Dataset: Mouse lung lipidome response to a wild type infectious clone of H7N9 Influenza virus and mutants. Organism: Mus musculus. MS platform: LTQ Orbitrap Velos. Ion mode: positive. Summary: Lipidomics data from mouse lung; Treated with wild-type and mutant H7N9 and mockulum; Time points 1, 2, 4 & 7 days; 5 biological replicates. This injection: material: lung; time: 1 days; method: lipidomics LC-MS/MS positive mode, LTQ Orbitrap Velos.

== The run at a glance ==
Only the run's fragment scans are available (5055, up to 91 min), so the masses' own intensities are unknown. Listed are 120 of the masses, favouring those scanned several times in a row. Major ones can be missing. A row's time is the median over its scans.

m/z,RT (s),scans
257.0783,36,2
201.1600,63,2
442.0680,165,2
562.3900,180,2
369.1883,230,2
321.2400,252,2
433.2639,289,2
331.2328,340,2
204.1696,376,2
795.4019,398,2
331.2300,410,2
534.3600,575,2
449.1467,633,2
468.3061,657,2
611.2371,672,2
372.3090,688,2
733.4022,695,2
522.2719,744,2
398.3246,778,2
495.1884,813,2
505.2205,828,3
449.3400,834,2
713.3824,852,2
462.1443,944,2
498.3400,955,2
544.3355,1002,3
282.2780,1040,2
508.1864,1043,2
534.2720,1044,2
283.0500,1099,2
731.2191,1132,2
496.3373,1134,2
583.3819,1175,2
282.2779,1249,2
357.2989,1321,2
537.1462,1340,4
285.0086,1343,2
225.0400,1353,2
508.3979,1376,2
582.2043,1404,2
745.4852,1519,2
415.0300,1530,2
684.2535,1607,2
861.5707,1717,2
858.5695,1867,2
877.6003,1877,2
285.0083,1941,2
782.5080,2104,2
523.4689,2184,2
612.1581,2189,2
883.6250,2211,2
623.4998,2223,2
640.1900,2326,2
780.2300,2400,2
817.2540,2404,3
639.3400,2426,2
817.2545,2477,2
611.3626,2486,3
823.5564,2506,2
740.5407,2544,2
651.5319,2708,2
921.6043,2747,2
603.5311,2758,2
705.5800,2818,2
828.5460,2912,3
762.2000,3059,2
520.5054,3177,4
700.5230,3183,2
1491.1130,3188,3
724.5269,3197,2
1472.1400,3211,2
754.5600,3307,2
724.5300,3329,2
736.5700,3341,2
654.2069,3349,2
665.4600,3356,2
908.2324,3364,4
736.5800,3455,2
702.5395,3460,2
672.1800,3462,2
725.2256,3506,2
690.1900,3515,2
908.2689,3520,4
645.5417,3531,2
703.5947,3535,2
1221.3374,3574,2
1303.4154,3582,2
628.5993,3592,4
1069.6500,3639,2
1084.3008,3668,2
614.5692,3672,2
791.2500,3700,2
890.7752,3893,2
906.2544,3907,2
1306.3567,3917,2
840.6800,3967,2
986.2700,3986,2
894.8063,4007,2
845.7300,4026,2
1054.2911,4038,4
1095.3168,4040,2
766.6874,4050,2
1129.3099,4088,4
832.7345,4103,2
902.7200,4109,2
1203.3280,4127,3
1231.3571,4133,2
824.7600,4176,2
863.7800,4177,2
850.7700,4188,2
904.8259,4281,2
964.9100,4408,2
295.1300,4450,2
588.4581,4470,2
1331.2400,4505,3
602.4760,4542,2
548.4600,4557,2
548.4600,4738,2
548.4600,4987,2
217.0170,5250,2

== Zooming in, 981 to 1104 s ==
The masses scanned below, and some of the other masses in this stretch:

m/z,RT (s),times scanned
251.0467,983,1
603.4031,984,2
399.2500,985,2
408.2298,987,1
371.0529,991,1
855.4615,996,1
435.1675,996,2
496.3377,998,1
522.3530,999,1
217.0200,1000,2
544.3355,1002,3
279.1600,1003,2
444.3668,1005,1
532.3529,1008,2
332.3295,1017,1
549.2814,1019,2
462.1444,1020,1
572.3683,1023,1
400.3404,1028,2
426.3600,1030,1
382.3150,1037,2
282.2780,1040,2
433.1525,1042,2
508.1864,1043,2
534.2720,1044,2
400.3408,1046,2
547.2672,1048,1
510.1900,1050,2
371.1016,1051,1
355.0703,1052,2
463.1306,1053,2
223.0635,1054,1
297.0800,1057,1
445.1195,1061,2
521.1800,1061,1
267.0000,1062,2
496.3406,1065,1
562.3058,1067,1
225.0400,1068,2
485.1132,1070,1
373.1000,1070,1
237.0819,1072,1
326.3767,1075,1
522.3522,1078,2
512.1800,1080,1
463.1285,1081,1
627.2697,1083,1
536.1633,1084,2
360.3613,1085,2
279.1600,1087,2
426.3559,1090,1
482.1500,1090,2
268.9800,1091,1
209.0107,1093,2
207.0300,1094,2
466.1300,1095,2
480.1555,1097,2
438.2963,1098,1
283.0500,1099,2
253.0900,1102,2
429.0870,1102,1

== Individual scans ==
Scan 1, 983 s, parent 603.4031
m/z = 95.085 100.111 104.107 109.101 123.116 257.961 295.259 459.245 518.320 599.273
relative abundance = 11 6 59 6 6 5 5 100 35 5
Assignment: Small ions: 123.116 C9H15+, 109.101 C8H13+, 104.107 C5H14NO+, 100.111 C6H14N+, 95.085 C7H11+. Possible markers: 104.107 (choline). No formula scored well. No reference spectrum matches.

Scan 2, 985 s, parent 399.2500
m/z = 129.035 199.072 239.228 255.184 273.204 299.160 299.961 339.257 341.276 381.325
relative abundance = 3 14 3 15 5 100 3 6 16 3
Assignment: [M+H]+ of C18H39O7P; a weak lead is Tri(butoxyethyl)phosphate, CCCCOCCOP(=O)(OCCOCCCC)OCCOCCCC or something close to it.
Possible structures for C18H39O7P [M+H]+ (probability):
- 41% Tri(butoxyethyl)phosphate, CCCCOCCOP(=O)(OCCOCCCC)OCCOCCCC
- 59% not listed
Peaks:
- 299.160 = C12H28O6P+
- 273.204 = C15H29O4+
- 199.072 = C6H16O5P+

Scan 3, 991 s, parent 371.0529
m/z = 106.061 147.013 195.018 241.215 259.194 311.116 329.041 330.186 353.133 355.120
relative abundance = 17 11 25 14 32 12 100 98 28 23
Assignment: Likely metal adduct ion. A better scan would help confirm this.

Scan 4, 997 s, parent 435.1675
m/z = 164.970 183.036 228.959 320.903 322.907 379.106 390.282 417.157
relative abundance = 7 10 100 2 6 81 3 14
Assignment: C19H33O7P2+; most likely C19H32O7P2 as [M+H]+. No structure assigned. A better scan would help confirm this.
Possible structures for C19H32O7P2 [M+H]+ (probability):
- 16% CC(C)(C)c1ccc(OP2OCC(CO)(COP(O)O)CO2)c(C(C)(C)C)c1 (in silico)
- 84% not listed
Peaks:
- 417.157 = C19H31O6P2+ (H2O lost)
- 379.106 = C15H25O7P2+ (C4H8 lost)

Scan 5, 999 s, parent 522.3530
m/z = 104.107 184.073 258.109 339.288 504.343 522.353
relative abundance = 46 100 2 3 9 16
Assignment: lysophosphatidylcholine; LPC 18:1; C26H52NO7P; [M+H]+.
Peaks:
- 522.353 = precursor
- 504.343 = C26H51NO6P+ (H2O lost)
- 184.073 = C5H15NO4P+
- 104.107 = C5H14NO+

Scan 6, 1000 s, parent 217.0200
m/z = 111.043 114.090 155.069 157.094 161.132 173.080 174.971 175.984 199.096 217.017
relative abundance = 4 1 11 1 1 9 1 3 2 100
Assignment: No formula scored well. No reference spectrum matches.

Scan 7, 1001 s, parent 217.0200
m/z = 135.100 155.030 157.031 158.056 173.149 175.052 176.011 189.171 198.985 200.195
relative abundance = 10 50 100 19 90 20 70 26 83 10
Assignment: No formula scored well. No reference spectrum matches.

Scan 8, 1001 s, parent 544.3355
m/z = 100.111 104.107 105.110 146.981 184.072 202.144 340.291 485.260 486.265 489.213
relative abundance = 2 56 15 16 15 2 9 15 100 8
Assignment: Comes out with scan 5, and together they fit one molecule, C26H52NO7P, as [M+H]+ there and [M+Na]+ here. That would make the ion C26H52NNaO7P+.

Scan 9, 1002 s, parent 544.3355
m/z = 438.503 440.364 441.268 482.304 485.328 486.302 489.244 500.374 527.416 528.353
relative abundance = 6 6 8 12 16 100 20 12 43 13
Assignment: Elutes with scan 5, and together they fit one molecule, C26H52NO7P, as [M+H]+ there and [M+Na]+ here. That would make the ion C26H52NNaO7P+.

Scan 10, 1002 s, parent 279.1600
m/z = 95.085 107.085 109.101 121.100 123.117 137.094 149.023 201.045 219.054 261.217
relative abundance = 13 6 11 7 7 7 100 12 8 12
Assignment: Small ions: 123.117 C9H15+, 121.100 C9H13+, 109.101 C8H13+, 107.085 C8H11+, 95.085 C7H11+. Tentative formulas, best first: C13H27O4S+ 0.24. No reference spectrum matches.

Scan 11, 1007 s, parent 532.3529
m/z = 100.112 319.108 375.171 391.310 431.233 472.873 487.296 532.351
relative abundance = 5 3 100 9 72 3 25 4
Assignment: Losses from the precursor: C2H7N to 487.296. Tentative formulas, best first: C31H51NO4P+ 0.23. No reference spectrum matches.

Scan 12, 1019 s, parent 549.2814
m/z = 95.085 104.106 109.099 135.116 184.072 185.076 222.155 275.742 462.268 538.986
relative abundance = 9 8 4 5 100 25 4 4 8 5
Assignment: Small ions: 135.116 C10H15+, 104.106 C5H14NO+, 95.085 C7H11+. No formula scored well. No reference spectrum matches.

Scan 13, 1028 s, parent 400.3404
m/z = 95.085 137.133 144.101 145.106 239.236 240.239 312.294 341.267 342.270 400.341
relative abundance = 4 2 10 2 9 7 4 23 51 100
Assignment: Ion formula probably C23H46NO4+. A better scan would help confirm this.

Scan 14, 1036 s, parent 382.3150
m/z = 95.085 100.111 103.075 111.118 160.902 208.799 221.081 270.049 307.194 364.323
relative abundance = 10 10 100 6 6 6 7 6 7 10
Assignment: Small ions: 100.111 C6H14N+, 95.085 C7H11+. No formula scored well. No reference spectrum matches.

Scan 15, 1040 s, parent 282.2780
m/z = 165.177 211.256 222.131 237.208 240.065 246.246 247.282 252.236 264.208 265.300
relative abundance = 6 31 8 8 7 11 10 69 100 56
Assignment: Ion formula probably C18H36NO+. Some main peaks are unassigned, so the spectrum may be mixed.

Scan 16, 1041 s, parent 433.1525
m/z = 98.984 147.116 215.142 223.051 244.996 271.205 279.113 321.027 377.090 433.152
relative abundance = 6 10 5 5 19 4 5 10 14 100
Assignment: Losses from the precursor: C4H8 to 377.090. Small ions: 147.116 C11H15+. No formula scored well. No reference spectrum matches.

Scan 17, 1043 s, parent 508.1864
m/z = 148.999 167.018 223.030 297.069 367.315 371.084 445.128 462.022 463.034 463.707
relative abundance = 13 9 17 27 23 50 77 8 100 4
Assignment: Likely siloxane background ion. A better scan would help confirm this.

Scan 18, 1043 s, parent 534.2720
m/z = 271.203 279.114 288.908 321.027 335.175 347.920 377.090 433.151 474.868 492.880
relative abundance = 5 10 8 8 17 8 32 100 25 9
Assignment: Tentative formulas, best first: C29H41KN3O4+ 0.57. The first would be C29H41N3O4 as [M+K]+. Under C29H41KN3O4+: peaks explained: 433.151 C23H26KN2O4+, 377.090 C19H18KN2O4+, 321.027 C15H10KN2O4+, 279.114 C17H20KO+. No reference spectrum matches.

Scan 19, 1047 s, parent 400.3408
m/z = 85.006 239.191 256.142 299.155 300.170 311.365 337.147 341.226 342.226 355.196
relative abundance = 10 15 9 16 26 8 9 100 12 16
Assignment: Ion formula probably C23H46NO4+. Some main peaks are unassigned, so the spectrum may be mixed.

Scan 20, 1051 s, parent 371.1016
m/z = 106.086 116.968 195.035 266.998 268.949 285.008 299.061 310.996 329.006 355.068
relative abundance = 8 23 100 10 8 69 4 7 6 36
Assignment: Likely siloxane background ion.

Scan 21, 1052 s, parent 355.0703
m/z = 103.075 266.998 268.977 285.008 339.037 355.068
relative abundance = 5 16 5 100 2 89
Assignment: Likely siloxane background ion.

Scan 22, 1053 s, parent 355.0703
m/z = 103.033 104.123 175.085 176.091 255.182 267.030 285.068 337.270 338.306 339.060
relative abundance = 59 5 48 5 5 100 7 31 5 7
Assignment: Likely siloxane background ion. A better scan would help confirm this.

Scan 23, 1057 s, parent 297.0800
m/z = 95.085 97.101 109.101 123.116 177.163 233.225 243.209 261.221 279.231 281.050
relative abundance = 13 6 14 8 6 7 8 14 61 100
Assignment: Likely siloxane background ion. A better scan would help confirm this.

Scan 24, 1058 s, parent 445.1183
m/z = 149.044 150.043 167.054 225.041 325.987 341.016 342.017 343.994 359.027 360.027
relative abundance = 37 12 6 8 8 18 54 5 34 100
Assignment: Likely siloxane background ion. A better scan would help confirm this.

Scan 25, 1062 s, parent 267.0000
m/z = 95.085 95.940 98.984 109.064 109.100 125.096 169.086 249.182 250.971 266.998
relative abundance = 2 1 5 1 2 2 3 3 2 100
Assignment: No formula scored well. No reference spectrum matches.

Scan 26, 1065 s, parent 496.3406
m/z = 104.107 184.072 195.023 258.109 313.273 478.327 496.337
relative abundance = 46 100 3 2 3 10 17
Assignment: The ion is C24H51NO7P+.
Peaks:
- 496.337 = precursor
- 478.327 = C24H49NO6P+ (H2O lost)
- 184.072 = C5H15NO4P+
- 104.107 = C5H14NO+

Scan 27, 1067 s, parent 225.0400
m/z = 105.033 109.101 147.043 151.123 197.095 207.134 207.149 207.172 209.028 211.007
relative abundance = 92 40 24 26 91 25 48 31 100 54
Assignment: No formula scored well. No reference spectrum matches.

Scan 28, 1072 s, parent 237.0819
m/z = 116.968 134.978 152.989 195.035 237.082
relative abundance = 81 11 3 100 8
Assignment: Likely inorganic or metal-containing ion.

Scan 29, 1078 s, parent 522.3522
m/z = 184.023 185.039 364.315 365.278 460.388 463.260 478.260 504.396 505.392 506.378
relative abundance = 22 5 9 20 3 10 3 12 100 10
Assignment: The ion is C26H53NO7P+. A better scan would help confirm this. Some main peaks are unassigned, so the spectrum may be mixed.

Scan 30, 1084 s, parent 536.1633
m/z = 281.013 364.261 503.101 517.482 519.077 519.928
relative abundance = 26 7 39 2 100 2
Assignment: Likely siloxane background ion. A better scan would help confirm this.

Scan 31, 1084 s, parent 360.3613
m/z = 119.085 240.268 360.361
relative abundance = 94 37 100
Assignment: [M]+ of C25H46N; a weak lead is (4-ethylphenyl)methyl-dimethyl-tetradecylazanium, CCCCCCCCCCCCCC[N+](C)(C)Cc1ccc(CC)cc1 or something close to it. Class: Benzene and substituted derivatives.
Possible structures for C25H46N [M]+ (probability):
- 37% (4-ethylphenyl)methyl-dimethyl-tetradecylazanium, CCCCCCCCCCCCCC[N+](C)(C)Cc1ccc(CC)cc1
- 63% not listed
Peaks:
- 360.361 = precursor
- 240.268 = C16H34N+
- 119.085 = C9H11+

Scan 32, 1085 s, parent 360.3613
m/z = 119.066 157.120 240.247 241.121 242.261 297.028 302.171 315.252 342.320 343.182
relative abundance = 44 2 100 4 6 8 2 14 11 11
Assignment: The ion is C25H46N+. A better scan would help confirm this. Some main peaks are unassigned, so the spectrum may be mixed.

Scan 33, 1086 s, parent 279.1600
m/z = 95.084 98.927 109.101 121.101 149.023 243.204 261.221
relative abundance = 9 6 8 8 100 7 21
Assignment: Small ions: 121.101 C9H13+, 109.101 C8H13+, 95.084 C7H11+. Tentative formulas, best first: C13H27O4S+ 0.38. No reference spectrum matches.

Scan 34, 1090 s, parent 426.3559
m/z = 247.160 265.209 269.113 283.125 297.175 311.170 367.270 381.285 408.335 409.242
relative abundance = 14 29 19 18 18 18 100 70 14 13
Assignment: Ion formula probably C25H48NO4+. A better scan would help confirm this.

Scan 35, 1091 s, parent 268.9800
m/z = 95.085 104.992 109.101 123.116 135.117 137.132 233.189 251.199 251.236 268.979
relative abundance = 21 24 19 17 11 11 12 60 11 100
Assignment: No formula scored well. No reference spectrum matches.

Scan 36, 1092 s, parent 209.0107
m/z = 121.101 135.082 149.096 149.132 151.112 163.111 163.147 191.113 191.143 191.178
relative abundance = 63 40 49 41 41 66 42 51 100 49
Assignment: No formula scored well. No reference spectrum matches.

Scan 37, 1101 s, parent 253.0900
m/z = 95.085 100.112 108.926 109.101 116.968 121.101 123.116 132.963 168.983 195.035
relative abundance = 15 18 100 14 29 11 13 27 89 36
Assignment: Small ions: 123.116 C9H15+, 121.101 C9H13+, 109.101 C8H13+, 95.085 C7H11+. No formula scored well. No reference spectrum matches.

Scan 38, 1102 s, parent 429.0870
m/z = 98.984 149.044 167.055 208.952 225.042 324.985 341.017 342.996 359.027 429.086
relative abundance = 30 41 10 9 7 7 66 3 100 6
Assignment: Likely siloxane background ion.

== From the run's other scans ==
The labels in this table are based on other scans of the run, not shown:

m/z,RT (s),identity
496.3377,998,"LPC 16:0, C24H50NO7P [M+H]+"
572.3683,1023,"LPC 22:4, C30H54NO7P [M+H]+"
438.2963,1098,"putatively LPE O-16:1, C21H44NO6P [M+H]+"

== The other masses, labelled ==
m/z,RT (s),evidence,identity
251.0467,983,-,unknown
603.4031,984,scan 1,unknown
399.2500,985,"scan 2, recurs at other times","tentatively Tri(butoxyethyl)phosphate or an isomer, C18H39O7P [M+H]+, usually a lab contaminant (perhaps background, or a peak's tail)"
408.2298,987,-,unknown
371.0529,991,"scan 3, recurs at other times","probably a metal adduct ion (perhaps background, or a peak's tail)"
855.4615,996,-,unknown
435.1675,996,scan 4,probably C19H32O7P2 [M+H]+
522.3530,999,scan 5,"LPC 18:1, C26H52NO7P [M+H]+"
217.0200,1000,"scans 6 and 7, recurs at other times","unknown (perhaps background, or a peak's tail)"
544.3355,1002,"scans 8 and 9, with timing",probably [M+Na]+ of the molecule that gives 522.3530 (LPC 18:1)
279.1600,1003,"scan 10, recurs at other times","unknown (perhaps background, or a peak's tail)"
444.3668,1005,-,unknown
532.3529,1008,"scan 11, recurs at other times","unknown (perhaps background, or a peak's tail)"
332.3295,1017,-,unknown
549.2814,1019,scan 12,unknown
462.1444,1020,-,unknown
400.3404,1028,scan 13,tentatively C23H46NO4+
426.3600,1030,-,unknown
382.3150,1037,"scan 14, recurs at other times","unknown (perhaps background, or a peak's tail)"
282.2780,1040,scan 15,tentatively C18H36NO+ (the spectrum may be mixed)
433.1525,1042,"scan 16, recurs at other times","unknown (perhaps background, or a peak's tail)"
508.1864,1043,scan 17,probably a siloxane background ion
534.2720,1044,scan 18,unknown
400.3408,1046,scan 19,tentatively C23H46NO4+ (the spectrum may be mixed)
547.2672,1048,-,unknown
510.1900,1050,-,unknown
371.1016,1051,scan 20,probably a siloxane background ion
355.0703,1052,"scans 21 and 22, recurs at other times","probably a siloxane background ion (perhaps background, or a peak's tail)"
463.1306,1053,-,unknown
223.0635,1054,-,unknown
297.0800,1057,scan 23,probably a siloxane background ion
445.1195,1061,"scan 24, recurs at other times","probably a siloxane background ion (perhaps background, or a peak's tail)"
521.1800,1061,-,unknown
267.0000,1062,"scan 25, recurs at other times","unknown (perhaps background, or a peak's tail)"
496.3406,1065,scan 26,C24H51NO7P+
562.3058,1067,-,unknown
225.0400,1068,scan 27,unknown
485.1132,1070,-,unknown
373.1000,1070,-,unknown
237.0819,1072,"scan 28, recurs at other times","probably an inorganic or metal-containing ion (perhaps background, or a peak's tail)"
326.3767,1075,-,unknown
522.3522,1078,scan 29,probably C26H53NO7P+ (the spectrum may be mixed)
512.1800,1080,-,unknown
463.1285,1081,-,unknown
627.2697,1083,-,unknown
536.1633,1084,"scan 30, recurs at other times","probably a siloxane background ion (perhaps background, or a peak's tail)"
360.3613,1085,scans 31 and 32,"tentatively (4-ethylphenyl)methyl-dimethyl-tetradecylazanium or an isomer, C25H46N [M]+, usually a lab contaminant"
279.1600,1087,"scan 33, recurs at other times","unknown (perhaps background, or a peak's tail)"
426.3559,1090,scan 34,tentatively C25H48NO4+
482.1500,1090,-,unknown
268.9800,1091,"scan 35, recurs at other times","unknown (perhaps background, or a peak's tail)"
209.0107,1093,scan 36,unknown
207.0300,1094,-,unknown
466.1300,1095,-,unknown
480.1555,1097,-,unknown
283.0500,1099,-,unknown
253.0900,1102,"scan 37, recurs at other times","unknown (perhaps background, or a peak's tail)"
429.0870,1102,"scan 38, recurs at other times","probably a siloxane background ion (perhaps background, or a peak's tail)"

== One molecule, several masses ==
- At 999 s, 2 masses probably come from one molecule, LPC 18:1 (C26H52NO7P): 522.3530 [M+H]+ and 544.3355 [M+Na]+.